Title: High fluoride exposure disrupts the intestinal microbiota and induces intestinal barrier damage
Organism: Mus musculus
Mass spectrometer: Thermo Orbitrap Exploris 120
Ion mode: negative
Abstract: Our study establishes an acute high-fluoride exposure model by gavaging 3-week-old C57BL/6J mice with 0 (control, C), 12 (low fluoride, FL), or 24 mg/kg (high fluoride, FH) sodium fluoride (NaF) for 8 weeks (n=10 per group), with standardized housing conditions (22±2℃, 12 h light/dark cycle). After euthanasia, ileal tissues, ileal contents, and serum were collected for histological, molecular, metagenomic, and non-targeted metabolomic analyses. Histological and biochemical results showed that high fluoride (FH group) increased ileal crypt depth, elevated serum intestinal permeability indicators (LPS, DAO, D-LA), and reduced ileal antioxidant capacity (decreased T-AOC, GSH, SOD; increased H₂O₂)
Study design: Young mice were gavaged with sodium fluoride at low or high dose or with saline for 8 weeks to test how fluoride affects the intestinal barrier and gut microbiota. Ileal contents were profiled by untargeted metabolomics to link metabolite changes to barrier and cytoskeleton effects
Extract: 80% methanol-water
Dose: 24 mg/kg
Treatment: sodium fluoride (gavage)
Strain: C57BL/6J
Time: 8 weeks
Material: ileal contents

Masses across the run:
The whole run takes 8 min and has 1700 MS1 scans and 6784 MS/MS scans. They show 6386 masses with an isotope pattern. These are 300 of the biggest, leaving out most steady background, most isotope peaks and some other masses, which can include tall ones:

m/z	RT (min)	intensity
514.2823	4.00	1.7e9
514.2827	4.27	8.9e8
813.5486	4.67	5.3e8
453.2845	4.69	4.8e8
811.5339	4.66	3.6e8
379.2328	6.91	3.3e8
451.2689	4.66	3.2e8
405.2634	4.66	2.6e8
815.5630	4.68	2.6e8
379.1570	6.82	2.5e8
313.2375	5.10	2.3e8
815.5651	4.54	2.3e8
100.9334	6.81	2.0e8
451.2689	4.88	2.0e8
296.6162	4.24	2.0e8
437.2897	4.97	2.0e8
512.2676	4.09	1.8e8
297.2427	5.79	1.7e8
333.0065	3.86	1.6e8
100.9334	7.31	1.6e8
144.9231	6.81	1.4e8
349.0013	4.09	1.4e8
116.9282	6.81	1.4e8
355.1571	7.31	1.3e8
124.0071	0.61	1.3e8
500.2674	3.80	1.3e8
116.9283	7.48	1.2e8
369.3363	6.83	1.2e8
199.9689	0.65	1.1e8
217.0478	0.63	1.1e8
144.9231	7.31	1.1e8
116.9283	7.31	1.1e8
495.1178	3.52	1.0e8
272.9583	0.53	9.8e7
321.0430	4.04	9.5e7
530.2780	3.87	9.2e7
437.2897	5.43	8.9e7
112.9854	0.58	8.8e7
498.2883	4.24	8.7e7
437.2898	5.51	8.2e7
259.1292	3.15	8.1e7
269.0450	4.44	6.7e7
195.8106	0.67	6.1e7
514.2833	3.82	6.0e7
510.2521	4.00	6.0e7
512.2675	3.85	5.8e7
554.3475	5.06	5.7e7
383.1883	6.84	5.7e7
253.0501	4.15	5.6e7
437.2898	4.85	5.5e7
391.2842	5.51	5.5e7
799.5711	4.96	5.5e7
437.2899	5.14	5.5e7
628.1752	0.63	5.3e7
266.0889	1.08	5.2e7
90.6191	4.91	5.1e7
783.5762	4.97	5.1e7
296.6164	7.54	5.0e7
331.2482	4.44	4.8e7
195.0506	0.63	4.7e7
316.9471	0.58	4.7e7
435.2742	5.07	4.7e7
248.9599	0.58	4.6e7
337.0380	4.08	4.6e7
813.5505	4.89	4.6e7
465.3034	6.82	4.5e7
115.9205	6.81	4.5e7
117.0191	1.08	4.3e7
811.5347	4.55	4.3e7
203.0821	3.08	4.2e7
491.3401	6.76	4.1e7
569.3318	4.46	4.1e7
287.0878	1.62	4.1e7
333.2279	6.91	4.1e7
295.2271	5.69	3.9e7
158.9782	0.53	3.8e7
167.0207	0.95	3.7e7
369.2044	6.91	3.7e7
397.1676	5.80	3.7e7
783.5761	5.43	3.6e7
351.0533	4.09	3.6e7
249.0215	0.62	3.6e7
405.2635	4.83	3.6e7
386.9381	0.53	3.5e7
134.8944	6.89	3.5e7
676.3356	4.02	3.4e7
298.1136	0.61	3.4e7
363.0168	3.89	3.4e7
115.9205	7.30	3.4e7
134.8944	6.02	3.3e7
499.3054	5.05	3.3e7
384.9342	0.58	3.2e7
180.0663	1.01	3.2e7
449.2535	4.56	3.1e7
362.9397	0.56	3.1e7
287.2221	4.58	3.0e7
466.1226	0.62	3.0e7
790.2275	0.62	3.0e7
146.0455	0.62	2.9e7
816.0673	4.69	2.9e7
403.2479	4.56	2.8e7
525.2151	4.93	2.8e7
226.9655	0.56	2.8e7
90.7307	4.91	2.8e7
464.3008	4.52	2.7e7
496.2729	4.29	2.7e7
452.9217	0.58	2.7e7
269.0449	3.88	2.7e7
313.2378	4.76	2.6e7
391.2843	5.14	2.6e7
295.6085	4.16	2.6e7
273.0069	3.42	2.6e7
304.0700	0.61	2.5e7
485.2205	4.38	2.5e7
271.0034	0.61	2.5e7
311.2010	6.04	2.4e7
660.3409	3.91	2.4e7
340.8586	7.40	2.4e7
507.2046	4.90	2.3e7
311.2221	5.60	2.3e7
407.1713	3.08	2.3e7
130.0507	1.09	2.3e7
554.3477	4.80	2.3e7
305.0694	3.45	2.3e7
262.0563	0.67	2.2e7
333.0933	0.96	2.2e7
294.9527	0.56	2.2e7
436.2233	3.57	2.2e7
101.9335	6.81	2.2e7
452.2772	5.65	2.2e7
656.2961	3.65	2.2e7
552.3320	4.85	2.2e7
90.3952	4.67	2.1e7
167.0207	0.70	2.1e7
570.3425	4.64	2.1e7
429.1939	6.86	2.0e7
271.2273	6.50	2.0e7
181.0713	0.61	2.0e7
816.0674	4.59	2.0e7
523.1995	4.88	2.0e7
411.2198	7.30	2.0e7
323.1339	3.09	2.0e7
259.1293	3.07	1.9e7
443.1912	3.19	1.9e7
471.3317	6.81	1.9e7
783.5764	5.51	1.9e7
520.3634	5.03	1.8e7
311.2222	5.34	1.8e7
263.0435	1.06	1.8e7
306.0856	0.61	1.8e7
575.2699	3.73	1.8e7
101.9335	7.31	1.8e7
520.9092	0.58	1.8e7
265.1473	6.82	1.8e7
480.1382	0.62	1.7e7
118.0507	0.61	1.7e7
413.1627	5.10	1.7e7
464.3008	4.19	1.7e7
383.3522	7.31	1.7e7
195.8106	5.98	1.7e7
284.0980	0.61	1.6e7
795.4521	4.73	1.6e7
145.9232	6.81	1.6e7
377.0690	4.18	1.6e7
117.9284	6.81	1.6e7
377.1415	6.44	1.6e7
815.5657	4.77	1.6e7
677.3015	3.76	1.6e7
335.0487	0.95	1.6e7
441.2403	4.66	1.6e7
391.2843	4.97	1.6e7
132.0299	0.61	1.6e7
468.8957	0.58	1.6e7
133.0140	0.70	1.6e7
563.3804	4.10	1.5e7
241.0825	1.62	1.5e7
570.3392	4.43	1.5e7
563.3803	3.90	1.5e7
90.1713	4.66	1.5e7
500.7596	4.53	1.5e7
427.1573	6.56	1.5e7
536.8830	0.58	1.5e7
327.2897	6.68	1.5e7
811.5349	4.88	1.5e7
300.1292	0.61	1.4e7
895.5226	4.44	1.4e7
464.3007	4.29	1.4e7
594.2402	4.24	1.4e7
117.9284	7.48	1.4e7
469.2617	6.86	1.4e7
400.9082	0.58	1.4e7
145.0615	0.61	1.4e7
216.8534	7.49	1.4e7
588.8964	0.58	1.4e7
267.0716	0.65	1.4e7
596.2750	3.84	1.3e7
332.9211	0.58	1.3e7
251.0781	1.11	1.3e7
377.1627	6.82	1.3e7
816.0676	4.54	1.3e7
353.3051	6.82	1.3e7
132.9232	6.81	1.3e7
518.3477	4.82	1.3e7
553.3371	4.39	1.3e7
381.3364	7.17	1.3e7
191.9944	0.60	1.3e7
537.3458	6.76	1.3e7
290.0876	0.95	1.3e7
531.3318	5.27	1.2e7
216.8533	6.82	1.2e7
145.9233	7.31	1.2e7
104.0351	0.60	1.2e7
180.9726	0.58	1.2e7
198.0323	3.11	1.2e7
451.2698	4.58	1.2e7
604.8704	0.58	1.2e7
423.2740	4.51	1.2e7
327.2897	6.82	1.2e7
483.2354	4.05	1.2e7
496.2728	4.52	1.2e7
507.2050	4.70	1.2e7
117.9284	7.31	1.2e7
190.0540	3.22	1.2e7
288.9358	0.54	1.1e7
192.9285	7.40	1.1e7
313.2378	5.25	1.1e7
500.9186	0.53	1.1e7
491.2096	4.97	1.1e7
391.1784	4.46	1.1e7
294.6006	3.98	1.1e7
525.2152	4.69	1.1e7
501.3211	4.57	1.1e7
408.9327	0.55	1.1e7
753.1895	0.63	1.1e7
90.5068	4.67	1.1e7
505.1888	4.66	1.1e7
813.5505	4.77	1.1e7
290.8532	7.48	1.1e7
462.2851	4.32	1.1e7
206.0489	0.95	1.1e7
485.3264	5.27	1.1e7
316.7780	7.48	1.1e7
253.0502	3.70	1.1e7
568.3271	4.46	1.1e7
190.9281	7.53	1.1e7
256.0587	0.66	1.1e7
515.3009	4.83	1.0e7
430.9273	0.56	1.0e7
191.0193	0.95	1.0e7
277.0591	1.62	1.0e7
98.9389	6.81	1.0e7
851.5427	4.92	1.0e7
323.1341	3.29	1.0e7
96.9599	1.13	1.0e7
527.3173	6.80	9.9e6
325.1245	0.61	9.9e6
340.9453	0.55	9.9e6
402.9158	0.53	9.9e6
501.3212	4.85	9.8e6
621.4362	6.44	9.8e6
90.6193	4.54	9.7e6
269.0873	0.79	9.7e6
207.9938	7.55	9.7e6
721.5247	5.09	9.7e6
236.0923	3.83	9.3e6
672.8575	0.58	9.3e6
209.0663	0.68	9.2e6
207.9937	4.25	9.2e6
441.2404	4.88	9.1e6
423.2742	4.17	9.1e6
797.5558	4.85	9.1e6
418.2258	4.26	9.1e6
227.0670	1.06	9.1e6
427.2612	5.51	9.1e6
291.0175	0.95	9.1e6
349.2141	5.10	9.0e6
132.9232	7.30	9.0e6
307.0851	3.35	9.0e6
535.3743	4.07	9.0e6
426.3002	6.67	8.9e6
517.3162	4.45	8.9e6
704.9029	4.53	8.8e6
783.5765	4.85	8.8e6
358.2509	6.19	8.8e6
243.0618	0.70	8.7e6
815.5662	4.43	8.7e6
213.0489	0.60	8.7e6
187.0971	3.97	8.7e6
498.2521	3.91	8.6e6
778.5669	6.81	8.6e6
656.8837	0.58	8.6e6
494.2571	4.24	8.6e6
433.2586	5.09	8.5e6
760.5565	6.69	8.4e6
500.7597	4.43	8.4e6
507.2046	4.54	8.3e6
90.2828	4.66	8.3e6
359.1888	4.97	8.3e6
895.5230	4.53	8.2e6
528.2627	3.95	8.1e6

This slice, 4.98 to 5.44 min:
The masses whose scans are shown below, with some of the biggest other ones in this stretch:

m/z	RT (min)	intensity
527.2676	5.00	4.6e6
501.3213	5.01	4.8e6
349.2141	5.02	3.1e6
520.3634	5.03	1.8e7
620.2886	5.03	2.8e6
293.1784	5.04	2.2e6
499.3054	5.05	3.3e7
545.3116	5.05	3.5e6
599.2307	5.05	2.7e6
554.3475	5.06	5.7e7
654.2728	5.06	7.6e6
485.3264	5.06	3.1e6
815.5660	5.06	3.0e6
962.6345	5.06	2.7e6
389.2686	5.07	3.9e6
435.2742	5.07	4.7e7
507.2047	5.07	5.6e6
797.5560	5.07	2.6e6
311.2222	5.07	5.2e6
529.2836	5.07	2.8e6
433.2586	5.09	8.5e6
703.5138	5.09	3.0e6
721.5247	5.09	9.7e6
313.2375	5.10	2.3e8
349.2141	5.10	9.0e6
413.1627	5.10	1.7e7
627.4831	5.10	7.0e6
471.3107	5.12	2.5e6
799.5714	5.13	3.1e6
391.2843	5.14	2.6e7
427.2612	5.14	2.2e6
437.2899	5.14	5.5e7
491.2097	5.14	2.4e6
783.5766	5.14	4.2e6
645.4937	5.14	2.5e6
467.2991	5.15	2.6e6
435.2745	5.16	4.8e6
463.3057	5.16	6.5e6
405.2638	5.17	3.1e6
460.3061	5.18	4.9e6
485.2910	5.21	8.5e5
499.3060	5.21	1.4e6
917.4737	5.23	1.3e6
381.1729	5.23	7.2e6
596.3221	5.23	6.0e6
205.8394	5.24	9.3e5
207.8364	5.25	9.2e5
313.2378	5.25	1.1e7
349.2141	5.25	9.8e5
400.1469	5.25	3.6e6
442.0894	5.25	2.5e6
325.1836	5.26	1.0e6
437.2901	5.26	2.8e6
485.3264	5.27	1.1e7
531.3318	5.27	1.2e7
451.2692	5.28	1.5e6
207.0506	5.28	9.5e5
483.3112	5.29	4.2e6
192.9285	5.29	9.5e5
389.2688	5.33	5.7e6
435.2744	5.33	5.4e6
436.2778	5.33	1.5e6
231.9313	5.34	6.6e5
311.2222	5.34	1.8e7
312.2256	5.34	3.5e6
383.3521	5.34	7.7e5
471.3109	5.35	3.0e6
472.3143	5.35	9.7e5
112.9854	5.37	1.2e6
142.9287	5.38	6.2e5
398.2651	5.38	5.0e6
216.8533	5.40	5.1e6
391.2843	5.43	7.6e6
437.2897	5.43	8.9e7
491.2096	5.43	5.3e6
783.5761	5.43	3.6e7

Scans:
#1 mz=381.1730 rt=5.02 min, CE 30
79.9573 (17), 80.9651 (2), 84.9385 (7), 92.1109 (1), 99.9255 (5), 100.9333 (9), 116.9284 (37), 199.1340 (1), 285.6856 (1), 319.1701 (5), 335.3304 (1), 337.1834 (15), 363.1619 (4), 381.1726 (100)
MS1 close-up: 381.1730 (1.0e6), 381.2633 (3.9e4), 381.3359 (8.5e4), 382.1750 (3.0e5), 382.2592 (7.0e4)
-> Probably not a sample metabolite as such: chromium adduct ion, CrC18H33O5-. Confidence 0.50.

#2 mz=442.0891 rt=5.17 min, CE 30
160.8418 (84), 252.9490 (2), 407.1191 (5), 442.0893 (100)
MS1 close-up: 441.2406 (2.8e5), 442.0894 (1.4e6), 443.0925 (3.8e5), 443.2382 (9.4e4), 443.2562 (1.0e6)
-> Likely inorganic or metal-containing ion. A better scan would help confirm this. Confidence 0.78.

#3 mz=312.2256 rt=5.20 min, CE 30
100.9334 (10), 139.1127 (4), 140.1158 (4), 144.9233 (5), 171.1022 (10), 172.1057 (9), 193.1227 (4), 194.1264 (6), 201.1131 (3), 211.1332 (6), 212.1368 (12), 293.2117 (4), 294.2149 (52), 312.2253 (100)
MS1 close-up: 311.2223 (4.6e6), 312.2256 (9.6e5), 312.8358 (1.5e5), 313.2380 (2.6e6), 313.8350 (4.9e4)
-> Composition C18H31O4-; not identified further. What was isolated is the M+1 isotope of that ion.

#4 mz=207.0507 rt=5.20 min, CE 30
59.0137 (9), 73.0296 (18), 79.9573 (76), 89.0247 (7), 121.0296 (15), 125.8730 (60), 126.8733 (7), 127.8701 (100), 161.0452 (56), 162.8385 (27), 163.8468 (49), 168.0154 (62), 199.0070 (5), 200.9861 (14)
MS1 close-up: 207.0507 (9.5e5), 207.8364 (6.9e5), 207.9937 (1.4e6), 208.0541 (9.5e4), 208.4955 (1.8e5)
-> Composition C7H11O7-; not identified further. A better scan would help confirm this. Some main peaks are unassigned, so the spectrum may be mixed.

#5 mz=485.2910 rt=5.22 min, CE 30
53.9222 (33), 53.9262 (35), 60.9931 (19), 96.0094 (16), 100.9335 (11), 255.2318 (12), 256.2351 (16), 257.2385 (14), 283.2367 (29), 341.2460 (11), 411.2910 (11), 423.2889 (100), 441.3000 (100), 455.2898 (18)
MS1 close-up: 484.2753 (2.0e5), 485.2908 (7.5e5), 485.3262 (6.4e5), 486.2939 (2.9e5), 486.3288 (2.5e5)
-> C29H41O6-; most likely C29H42O6 as [M-H]-. No structure assigned. Confidence 0.97.
Annotated peaks:
60.9931 CHO3-
255.2318 C16H31O2-
423.2889 C28H39O3- (CH2O3 lost)
441.3000 C28H41O4- (CO2 lost)

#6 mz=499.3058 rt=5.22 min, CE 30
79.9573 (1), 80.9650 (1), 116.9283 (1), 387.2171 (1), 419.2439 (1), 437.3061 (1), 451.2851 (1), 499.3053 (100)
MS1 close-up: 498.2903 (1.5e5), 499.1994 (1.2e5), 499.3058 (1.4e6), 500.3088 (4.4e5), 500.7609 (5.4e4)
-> Composition C30H43O6-; not identified further. A better scan would help confirm this. Confidence 0.97.
Annotated peaks:
387.2171 C23H31O5-
419.2439 C24H35O6- (C6H8 lost)
437.3061 C29H41O3- (CH2O3 lost)
451.2851 C29H39O4- (CH4O2 lost)
499.3053 precursor

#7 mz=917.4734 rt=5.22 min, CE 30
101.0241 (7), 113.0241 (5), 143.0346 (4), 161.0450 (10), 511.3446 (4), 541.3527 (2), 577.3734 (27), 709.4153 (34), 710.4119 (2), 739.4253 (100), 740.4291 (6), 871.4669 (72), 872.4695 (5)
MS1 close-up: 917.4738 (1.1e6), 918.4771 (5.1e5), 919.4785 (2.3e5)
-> Composition C45H73O19-; not identified further. Confidence 0.99. Likely class: Steroids and steroid derivatives.
Annotated peaks:
101.0241 C4H5O3-
113.0241 C5H5O3-
161.0450 C6H9O5-
577.3734 C33H53O8-
709.4153 C38H61O12-
739.4253 C39H63O13-
871.4669 C44H71O17- (CH2O2 lost)

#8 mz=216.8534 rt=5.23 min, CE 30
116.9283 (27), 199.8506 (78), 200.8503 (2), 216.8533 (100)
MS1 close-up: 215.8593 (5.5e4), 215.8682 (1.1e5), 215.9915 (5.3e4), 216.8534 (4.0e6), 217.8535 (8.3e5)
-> Likely inorganic or metal-containing ion. Confidence 0.80.

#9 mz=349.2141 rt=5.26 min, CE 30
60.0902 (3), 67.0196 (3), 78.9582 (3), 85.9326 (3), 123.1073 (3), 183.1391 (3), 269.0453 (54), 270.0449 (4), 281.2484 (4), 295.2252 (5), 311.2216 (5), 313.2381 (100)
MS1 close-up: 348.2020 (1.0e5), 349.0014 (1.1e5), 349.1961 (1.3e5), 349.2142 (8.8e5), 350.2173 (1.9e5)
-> C18H34ClO4-; most likely C18H34O4 as [M+Cl]-. No structure assigned. Confidence 0.78. Likely class: Fatty Acyls.
Annotated peaks:
281.2484 C18H33O2- (HClO2 lost)
313.2381 C18H33O4- (HCl lost)
Chance of each structure for C18H34O4 [M+Cl]-:
10% 9-hydroxy-9-(5-pentyloxolan-2-yl)nonanoic acid, CCCCCC1CCC(C(O)CCCCCCCC(=O)O)O1
90% other

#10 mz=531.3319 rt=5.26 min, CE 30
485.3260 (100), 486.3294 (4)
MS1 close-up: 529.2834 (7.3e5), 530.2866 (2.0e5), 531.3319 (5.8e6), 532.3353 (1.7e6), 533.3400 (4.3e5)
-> Composition C31H47O7-; not identified further. Confidence 0.99. Likely class: Prenol lipids.
Annotated peaks:
485.3260 C30H45O5- (CH2O2 lost)

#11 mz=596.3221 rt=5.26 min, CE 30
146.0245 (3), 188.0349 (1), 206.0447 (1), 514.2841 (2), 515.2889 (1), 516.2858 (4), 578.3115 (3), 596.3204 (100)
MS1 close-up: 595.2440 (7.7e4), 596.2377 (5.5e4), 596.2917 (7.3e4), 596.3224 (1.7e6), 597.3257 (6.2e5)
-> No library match. Formula: undetermined. Mass differences fit H2O to 578.3115.

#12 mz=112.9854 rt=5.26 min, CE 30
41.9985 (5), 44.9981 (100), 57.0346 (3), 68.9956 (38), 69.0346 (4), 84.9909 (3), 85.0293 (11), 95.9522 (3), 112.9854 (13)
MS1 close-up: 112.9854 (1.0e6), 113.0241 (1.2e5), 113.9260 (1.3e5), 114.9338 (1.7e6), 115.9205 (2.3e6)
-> Composition C2F3O2-; not identified further. Some main peaks are unassigned, so the spectrum may be mixed.

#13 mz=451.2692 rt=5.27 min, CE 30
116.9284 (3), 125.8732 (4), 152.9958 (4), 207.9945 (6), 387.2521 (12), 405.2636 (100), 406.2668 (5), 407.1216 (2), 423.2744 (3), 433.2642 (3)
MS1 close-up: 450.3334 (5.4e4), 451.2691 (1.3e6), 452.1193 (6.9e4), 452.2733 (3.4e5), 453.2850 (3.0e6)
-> Tentative composition C25H39O7-. This ion alone may not settle the call. Confidence 0.52.
Annotated peaks:
405.2636 C24H37O5- (CH2O2 lost)

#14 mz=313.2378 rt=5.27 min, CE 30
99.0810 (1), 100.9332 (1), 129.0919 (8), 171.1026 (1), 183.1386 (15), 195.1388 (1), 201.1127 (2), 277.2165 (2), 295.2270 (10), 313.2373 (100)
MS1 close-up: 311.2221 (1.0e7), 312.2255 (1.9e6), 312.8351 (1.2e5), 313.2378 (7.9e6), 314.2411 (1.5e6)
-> Appears at about the same time as scan 9, and together they fit one molecule, C18H34O4, as [M+Cl]- there and [M-H]- here. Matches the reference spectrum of FA 18:1;O2: C18H34O4, ion [M-H]-.
Annotated peaks:
99.0810 C6H11O-
129.0919 C7H13O2-
183.1386 C11H19O2-
195.1388 C12H19O2-
277.2165 C18H29O2- (2 H2O lost)
295.2270 C18H31O3- (H2O lost)
313.2373 precursor

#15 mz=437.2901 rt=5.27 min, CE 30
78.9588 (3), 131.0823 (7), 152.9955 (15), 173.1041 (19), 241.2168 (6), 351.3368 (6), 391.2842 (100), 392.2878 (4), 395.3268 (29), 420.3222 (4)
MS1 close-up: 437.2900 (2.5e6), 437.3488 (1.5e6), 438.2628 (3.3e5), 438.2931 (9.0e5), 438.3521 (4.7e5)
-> Tentative composition C25H41O6-. Confidence 0.87. Likely class: Steroids and steroid derivatives.
Annotated peaks:
241.2168 C15H29O2-
391.2842 C24H39O4- (CH2O2 lost)

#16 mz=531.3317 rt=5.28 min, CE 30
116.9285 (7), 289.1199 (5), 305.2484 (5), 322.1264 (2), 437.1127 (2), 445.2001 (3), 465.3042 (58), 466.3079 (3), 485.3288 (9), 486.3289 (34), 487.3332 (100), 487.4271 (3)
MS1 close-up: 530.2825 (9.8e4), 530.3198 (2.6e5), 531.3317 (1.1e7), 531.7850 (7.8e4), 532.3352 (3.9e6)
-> Composition C31H47O7-; not identified further. Some main peaks are unassigned, so the spectrum may be mixed.

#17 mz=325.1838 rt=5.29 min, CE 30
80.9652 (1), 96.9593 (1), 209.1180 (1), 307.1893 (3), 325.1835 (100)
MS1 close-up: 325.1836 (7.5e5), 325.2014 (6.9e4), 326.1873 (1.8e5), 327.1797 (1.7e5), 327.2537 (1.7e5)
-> Tentative composition C18H29O3S-. A better scan would help confirm this.

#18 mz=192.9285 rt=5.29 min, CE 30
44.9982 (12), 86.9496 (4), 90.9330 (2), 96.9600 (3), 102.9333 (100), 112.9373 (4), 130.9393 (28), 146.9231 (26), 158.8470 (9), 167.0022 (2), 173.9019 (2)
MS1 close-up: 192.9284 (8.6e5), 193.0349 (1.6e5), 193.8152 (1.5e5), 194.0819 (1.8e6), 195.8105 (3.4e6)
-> Likely inorganic or metal-containing ion. Confidence 0.80.

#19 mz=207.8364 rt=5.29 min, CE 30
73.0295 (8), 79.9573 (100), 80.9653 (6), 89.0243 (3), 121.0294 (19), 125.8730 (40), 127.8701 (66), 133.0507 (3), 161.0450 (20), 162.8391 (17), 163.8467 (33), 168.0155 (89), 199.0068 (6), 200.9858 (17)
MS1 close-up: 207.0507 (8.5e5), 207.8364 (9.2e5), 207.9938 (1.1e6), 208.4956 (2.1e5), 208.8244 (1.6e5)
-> Likely inorganic or metal-containing ion. Confidence 0.80. The spectrum may be mixed.

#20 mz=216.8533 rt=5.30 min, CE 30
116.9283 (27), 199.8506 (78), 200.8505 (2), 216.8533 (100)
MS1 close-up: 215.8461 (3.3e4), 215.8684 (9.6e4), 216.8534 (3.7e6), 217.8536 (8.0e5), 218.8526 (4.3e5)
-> Likely inorganic or metal-containing ion. Confidence 0.80.

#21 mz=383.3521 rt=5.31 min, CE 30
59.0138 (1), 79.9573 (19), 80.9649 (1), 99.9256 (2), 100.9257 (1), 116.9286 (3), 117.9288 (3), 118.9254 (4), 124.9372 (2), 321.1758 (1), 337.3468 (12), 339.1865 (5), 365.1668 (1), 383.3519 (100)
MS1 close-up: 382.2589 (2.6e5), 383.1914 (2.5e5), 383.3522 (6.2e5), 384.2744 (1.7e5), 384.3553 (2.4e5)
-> Composition C24H47O3-; not identified further.

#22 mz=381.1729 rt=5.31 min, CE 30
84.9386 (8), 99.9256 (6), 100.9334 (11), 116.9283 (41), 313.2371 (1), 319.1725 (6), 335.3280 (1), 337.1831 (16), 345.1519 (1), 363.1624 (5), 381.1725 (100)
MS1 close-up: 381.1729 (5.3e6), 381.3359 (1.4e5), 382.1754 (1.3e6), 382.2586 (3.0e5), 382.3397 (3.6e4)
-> Probably not a sample metabolite as such: chromium adduct ion, CrC18H33O5-. Confidence 0.50.

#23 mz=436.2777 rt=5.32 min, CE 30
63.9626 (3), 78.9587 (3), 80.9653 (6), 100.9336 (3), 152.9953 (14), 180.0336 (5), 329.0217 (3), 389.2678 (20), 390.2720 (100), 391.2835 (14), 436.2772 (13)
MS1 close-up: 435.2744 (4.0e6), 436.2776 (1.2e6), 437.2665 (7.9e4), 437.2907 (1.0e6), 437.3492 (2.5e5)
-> Composition C25H39O6-; not identified further. What was isolated is the M+1 isotope of that ion.

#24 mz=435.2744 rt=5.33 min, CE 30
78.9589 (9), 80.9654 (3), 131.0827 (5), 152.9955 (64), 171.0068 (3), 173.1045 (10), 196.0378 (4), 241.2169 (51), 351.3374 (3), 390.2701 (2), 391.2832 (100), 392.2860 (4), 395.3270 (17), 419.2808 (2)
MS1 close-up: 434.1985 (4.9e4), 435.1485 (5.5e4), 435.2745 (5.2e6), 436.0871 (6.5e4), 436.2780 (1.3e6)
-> Composition C25H39O6-; not identified further.

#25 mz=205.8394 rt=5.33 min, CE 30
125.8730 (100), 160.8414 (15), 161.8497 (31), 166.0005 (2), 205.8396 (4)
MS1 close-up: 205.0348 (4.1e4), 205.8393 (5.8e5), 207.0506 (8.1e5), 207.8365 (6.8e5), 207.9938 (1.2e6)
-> Likely inorganic or metal-containing ion. Confidence 0.80.

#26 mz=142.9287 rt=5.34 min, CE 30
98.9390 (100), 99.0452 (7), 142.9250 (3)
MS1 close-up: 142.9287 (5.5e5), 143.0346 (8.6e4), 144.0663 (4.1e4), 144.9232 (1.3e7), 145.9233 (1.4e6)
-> Likely inorganic or metal-containing ion. Confidence 0.80.

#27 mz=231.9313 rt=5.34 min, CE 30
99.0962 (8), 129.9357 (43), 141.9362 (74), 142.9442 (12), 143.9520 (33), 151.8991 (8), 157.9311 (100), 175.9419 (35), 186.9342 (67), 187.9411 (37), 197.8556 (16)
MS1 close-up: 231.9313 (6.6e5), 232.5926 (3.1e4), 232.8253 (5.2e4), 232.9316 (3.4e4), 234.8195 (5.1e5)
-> Likely inorganic or metal-containing ion. Confidence 0.80.

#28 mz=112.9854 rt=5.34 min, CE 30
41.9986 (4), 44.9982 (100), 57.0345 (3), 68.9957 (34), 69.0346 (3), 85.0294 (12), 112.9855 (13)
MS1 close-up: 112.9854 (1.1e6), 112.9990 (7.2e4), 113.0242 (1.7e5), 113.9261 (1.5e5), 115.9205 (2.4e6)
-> Composition C2F3O2-; not identified further. Some main peaks are unassigned, so the spectrum may be mixed.

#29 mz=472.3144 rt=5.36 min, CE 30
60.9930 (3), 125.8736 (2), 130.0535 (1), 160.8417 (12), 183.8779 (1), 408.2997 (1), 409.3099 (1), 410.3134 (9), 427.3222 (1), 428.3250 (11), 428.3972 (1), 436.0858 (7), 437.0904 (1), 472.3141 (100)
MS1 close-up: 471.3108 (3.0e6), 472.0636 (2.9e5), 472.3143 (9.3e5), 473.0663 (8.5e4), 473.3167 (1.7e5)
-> Composition C29H43O5-; not identified further. What was isolated is the M+1 isotope of that ion.

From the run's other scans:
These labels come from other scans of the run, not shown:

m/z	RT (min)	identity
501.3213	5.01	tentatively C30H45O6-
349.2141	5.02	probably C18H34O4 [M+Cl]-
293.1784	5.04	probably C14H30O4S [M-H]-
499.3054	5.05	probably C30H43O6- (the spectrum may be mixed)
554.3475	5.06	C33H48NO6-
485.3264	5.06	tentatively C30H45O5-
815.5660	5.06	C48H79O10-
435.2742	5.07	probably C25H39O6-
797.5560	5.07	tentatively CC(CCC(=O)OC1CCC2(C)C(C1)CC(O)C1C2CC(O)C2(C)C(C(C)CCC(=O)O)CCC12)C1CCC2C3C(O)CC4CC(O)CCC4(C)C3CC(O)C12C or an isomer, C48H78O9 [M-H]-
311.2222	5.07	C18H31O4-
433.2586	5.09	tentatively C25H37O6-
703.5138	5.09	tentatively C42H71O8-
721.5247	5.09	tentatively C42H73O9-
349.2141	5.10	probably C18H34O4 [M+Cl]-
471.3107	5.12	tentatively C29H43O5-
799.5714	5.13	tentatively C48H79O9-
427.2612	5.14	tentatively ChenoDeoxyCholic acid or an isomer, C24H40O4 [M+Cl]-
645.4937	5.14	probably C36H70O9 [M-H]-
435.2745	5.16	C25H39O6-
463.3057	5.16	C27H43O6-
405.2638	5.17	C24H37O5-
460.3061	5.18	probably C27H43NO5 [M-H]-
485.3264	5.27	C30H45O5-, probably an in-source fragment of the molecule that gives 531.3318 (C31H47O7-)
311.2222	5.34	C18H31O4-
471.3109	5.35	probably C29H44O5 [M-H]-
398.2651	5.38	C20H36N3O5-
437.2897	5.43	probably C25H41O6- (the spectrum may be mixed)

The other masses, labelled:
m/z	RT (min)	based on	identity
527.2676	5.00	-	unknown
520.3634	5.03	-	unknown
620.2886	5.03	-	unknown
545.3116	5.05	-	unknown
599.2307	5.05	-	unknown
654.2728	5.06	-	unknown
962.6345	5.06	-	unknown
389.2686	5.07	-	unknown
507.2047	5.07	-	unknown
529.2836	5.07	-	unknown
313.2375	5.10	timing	probably [M-H]- of the molecule that gives 349.2141 (C18H34O4)
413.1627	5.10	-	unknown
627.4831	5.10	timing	probably [2M-H]- of the molecule that gives 349.2141 (C18H34O4)
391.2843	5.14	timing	probably [M-H]- of the molecule that gives 427.2612 (tentatively ChenoDeoxyCholic acid or an isomer)
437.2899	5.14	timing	probably [M+HCOO]- of the molecule that gives 427.2612 (tentatively ChenoDeoxyCholic acid or an isomer)
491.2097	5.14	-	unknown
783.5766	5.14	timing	probably [2M-H]- of the molecule that gives 427.2612 (tentatively ChenoDeoxyCholic acid or an isomer)
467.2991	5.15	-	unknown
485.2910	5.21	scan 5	probably C29H42O6 [M-H]-
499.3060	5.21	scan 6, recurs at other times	probably C30H43O6- (perhaps background, or a peak's tail)
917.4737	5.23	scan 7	C45H73O19-
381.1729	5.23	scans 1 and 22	probably a chromium adduct ion
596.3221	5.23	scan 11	unknown
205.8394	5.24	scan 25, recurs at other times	probably an inorganic or metal-containing ion (perhaps background, or a peak's tail)
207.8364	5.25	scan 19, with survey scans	probably an isotope peak of 205.8394
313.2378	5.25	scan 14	putatively FA 18:1;O2, C18H34O4 [M-H]-
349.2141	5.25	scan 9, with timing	probably [M+Cl]- of the molecule that gives 313.2378 (putatively FA 18:1;O2)
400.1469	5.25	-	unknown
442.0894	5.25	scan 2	probably an inorganic or metal-containing ion
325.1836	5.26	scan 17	tentatively C18H29O3S-
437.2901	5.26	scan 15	tentatively C25H41O6-
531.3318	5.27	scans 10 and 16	C31H47O7-
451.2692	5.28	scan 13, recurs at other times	tentatively C25H39O7- (perhaps background, or a peak's tail)
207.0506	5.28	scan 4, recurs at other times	probably C7H11O7- (the spectrum may be mixed) (perhaps background, or a peak's tail)
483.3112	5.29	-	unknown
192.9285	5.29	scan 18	probably an inorganic or metal-containing ion
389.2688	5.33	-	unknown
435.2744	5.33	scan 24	probably C25H39O6-
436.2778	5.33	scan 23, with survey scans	probably an isotope peak of 435.2744
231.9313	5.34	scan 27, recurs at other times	probably an inorganic or metal-containing ion (perhaps background, or a peak's tail)
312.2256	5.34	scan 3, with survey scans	probably an isotope peak of 311.2222
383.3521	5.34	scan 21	probably C24H47O3-
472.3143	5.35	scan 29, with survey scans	probably an isotope peak of 471.3109
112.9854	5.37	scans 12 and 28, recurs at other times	probably C2F3O2- (the spectrum may be mixed) (perhaps background, or a peak's tail)
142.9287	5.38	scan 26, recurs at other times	probably an inorganic or metal-containing ion (perhaps background, or a peak's tail)
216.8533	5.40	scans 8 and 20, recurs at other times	probably an inorganic or metal-containing ion (perhaps background, or a peak's tail)
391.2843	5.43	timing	probably [M-H]- of the molecule that gives 437.2897 (C24H40O4)
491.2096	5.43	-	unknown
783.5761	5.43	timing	probably [2M-H]- of the molecule that gives 437.2897 (C24H40O4)

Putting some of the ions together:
- At 5.10 min, 3 masses probably come from one molecule, C18H34O4: 349.2141 [M+Cl]-, 313.2375 [M-H]- and 627.4831 [2M-H]-.
- At 5.14 min, 4 masses probably come from one molecule, tentatively ChenoDeoxyCholic acid or an isomer (C24H40O4): 427.2612 [M+Cl]-, 391.2843 [M-H]-, 437.2899 [M+HCOO]- and 783.5766 [2M-H]-.
- At 5.25 min, 2 masses probably come from one molecule, putatively FA 18:1;O2 (C18H34O4): 313.2378 [M-H]- and 349.2141 [M+Cl]-.
- At 5.43 min, 3 masses probably come from one molecule, C24H40O4: 437.2897 [M+HCOO]-, 391.2843 [M-H]- and 783.5761 [2M-H]-.